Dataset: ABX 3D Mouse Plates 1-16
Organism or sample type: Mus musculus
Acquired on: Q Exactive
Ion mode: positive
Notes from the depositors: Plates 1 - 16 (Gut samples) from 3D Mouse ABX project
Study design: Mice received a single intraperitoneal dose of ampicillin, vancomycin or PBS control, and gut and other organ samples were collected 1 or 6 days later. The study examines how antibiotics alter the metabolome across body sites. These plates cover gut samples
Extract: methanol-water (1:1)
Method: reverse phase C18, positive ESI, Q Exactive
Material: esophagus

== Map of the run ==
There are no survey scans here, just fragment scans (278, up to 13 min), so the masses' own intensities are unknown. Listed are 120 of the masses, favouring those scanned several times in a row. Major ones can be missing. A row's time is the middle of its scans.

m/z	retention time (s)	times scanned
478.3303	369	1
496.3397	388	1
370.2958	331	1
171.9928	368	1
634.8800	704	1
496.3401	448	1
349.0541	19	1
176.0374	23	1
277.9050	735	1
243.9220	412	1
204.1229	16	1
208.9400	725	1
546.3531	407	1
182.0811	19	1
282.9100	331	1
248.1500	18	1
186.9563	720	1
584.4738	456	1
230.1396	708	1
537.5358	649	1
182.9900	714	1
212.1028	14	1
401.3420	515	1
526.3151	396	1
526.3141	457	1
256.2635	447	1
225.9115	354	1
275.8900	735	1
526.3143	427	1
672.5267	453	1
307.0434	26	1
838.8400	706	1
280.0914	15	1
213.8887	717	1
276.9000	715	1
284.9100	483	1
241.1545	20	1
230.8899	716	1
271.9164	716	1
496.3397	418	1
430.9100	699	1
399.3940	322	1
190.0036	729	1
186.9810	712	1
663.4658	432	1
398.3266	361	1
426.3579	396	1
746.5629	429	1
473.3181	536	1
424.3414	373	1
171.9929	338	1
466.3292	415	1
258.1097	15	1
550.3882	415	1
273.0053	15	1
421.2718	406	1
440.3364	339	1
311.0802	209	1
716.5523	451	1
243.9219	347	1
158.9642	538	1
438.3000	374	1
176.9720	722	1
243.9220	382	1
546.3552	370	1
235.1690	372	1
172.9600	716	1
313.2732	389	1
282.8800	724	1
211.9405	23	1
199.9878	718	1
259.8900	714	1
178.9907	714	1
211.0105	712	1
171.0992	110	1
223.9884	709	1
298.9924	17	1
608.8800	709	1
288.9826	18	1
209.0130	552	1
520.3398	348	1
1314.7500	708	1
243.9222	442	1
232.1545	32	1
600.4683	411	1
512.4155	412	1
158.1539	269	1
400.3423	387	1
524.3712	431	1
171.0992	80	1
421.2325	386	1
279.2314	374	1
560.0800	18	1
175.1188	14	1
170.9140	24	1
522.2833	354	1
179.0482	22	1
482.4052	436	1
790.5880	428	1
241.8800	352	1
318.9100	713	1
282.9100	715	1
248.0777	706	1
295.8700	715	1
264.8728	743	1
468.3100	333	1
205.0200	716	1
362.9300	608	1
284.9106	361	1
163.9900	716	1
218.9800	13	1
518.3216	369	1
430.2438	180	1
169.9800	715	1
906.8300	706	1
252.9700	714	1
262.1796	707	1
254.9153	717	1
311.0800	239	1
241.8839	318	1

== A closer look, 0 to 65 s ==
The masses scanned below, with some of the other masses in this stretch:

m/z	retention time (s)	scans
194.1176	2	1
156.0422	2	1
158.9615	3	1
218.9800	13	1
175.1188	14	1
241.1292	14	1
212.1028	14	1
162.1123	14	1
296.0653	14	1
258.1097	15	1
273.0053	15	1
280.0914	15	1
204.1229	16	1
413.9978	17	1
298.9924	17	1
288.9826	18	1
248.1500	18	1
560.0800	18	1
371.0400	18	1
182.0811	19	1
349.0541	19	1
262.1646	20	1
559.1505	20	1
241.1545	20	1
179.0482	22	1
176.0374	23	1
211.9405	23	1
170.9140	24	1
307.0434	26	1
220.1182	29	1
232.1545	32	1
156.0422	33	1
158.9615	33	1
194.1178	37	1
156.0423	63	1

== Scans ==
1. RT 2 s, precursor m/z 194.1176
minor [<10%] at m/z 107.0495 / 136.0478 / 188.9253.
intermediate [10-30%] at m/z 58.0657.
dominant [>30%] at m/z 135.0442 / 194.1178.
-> Tentatively (4-carboxyphenyl)methyl-trimethylazanium, C[N+](C)(C)Cc1ccc(C(=O)O)cc1 (C11H16NO2, [M]+). Estimated probability 0.58.
Peaks: 58.0657 C3H8N+; 107.0495 C7H7O+; 135.0442 C8H7O2+; 194.1178 C11H16NO2+ (precursor)
Candidates for C11H16NO2 [M]+, with the chance of each: (4-carboxyphenyl)methyl-trimethylazanium, C[N+](C)(C)Cc1ccc(C(=O)O)cc1: 0.58; (3-carboxyphenyl)methyl-trimethylazanium, C[N+](C)(C)Cc1cccc(C(=O)O)c1: 0.06; something else: 0.36

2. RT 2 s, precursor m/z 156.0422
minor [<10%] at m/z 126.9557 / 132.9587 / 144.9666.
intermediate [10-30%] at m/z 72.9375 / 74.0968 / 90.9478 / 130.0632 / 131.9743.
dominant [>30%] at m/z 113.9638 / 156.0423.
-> Likely inorganic or metal-containing ion. A better scan would help confirm this. Estimated probability 0.78.

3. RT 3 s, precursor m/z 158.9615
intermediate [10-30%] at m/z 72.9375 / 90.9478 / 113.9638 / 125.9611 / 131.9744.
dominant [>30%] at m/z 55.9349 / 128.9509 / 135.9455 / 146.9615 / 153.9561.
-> Likely salt cluster ion. Estimated probability 0.80.

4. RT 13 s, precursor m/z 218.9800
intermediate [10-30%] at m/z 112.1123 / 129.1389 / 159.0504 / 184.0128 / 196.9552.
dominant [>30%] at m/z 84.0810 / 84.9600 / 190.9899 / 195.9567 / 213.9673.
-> Likely inorganic or metal-containing ion. A better scan would help confirm this. Estimated probability 0.78.

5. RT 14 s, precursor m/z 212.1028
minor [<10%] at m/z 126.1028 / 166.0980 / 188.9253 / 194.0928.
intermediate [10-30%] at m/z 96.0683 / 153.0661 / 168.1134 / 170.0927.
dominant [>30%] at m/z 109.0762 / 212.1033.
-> Likely N-Acetyl-3-methylhistidine, CC(=O)NC(Cc1cncn1C)C(=O)O (C9H13N3O3, [M+H]+). Estimated probability 0.71. Class: Carboxylic acids and derivatives.
Peaks: 109.0762 C6H9N2+; 126.1028 C6H12N3+; 153.0661 C7H9N2O2+; 166.0980 C8H12N3O+; 168.1134 C8H14N3O+; 170.0927 C7H12N3O2+; 194.0928 C9H12N3O2+; 212.1033 C9H14N3O3+ (precursor)
Candidates for C9H13N3O3 [M+H]+, with the chance of each: N-Acetyl-3-methylhistidine, CC(=O)NC(Cc1cncn1C)C(=O)O: 0.71; N-Acetyl-1-methyl-histidine, CC(=O)NC(Cc1cn(C)cn1)C(=O)O: 0.07; something else: 0.22

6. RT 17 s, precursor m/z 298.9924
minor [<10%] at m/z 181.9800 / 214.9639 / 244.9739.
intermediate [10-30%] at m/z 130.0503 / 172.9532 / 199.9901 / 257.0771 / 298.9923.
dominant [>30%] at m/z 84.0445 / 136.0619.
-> No confident match or formula.

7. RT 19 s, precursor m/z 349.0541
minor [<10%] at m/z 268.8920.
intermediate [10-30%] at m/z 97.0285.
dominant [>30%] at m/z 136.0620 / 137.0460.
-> Tentatively Inosine-5'-monophosphate, O=c1nc[nH]c2c1ncn2C1OC(COP(=O)(O)O)C(O)C1O (C10H13N4O8P, [M+H]+). This ion alone may not settle the call. Estimated probability 0.67.
Peaks: 97.0285 C5H5O2+; 137.0460 C5H5N4O+

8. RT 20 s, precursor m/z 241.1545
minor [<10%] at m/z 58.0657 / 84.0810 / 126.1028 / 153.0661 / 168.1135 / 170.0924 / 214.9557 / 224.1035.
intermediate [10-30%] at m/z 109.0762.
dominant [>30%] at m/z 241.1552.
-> Best ion formula, uncertain: C12H21N2O3+. A better scan would help confirm this. Estimated probability 0.83.
Peaks: 58.0657 C3H8N+; 84.0810 C5H10N+; 109.0762 C6H9N2+; 153.0661 C7H9N2O2+; 241.1552 C12H21N2O3+ (precursor)
Candidates for C12H20N2O3 [M+H]+, with the chance of each: 6-amino-2-(hex-5-ynoylamino)hexanoic acid, C#CCCCC(=O)NC(CCCCN)C(=O)O: 0.09; O=C(NC1(C(=O)O)CCCC1)C1CCCCN1: 0.04; something else: 0.87

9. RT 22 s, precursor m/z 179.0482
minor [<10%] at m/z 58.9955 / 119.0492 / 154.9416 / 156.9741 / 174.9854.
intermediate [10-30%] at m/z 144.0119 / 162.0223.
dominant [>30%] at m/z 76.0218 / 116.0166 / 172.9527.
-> Likely Cys-gly, NC(CS)C(=O)NCC(=O)O or a close isomer (C5H10N2O3S, [M+H]+). Estimated probability 0.89. Class: Carboxylic acids and derivatives.
Peaks: 58.9955 C2H3S+; 76.0218 C2H6NS+; 116.0166 C4H6NOS+; 144.0119 C5H6NO2S+; 162.0223 C5H8NO3S+

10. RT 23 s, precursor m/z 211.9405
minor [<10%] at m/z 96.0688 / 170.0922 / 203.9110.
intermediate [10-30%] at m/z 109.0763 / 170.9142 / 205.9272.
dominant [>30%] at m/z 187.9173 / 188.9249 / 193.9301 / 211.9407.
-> Likely inorganic or metal-containing ion. Estimated probability 0.80.

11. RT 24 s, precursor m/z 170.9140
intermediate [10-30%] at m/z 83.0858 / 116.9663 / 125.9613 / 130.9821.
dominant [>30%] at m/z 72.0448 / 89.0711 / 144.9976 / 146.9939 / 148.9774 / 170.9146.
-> No annotation.

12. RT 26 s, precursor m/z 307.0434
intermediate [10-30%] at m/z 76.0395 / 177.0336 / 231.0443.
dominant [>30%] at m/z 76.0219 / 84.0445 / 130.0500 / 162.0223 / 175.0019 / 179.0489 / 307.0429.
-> Losses from the precursor: C5H8O4 to 175.0019.

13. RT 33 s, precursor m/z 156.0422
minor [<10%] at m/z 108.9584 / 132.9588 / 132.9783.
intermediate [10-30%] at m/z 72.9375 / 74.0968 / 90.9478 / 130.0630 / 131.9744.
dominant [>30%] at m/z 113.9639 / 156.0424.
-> Likely inorganic or metal-containing ion. A better scan would help confirm this. Estimated probability 0.78.

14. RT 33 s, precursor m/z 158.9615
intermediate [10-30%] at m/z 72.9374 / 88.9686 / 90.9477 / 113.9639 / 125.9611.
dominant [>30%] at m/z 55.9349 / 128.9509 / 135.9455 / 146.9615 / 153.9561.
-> Likely salt cluster ion. Estimated probability 0.80.

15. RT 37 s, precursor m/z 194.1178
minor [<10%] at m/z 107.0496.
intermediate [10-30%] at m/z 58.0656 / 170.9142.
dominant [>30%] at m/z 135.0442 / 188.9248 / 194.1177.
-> Tentatively (4-carboxyphenyl)methyl-trimethylazanium, C[N+](C)(C)Cc1ccc(C(=O)O)cc1 or a related isomer (C11H16NO2, [M]+). Estimated probability 0.52. Class: Benzene and substituted derivatives.
Peaks: 58.0656 C3H8N+; 107.0496 C7H7O+; 135.0442 C8H7O2+; 194.1177 C11H16NO2+ (precursor)
Candidates for C11H16NO2 [M]+, with the chance of each: (4-carboxyphenyl)methyl-trimethylazanium, C[N+](C)(C)Cc1ccc(C(=O)O)cc1: 0.43; (3-carboxyphenyl)methyl-trimethylazanium, C[N+](C)(C)Cc1cccc(C(=O)O)c1: 0.03; something else: 0.54

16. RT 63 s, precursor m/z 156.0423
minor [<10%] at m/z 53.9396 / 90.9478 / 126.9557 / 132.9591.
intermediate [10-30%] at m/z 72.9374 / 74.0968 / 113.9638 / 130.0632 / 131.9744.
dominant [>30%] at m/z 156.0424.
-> Likely inorganic or metal-containing ion. A better scan would help confirm this. Estimated probability 0.78.

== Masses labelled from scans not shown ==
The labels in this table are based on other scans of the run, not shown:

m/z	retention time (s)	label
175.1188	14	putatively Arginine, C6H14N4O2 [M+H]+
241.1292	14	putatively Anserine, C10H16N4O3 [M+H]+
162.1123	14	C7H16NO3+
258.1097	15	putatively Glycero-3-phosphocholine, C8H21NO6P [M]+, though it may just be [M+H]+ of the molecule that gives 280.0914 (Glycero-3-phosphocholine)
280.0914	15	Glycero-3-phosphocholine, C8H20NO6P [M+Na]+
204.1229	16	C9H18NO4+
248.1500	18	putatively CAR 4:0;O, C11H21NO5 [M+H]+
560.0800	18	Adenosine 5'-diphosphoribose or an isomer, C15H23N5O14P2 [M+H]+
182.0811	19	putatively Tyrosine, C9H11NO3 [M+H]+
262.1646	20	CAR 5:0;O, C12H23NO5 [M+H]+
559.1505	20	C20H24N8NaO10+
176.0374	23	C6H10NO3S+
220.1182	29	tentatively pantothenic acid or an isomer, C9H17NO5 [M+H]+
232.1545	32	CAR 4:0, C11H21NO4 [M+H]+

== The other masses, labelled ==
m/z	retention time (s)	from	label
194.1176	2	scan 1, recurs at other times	tentatively (4-carboxyphenyl)methyl-trimethylazanium, C11H16NO2 [M]+, usually a lab contaminant (perhaps background, or a peak's tail)
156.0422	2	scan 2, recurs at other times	probably an inorganic or metal-containing ion (perhaps background, or a peak's tail)
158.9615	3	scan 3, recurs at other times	probably a salt cluster ion (perhaps background, or a peak's tail)
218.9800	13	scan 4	probably an inorganic or metal-containing ion
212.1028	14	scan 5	likely N-Acetyl-3-methylhistidine, C9H13N3O3 [M+H]+
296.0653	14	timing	probably [M+K]+ of the molecule that gives 280.0914 (Glycero-3-phosphocholine)
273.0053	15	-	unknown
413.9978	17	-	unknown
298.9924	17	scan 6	unknown
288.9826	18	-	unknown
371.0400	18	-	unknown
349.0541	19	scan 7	tentatively Inosine-5'-monophosphate, C10H13N4O8P [M+H]+
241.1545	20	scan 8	tentatively C12H21N2O3+
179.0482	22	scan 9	likely Cys-gly or an isomer, C5H10N2O3S [M+H]+
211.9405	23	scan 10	probably an inorganic or metal-containing ion
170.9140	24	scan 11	unknown
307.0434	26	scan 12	unknown
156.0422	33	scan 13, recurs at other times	probably an inorganic or metal-containing ion (perhaps background, or a peak's tail)
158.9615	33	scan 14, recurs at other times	probably a salt cluster ion (perhaps background, or a peak's tail)
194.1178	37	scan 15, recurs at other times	tentatively (4-carboxyphenyl)methyl-trimethylazanium or an isomer, C11H16NO2 [M]+, usually a lab contaminant (perhaps background, or a peak's tail)
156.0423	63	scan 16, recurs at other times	probably an inorganic or metal-containing ion (perhaps background, or a peak's tail)

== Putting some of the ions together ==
- At 15 s, 2 masses probably come from one molecule, Glycero-3-phosphocholine (C8H20NO6P): 280.0914 [M+Na]+ and 296.0653 [M+K]+.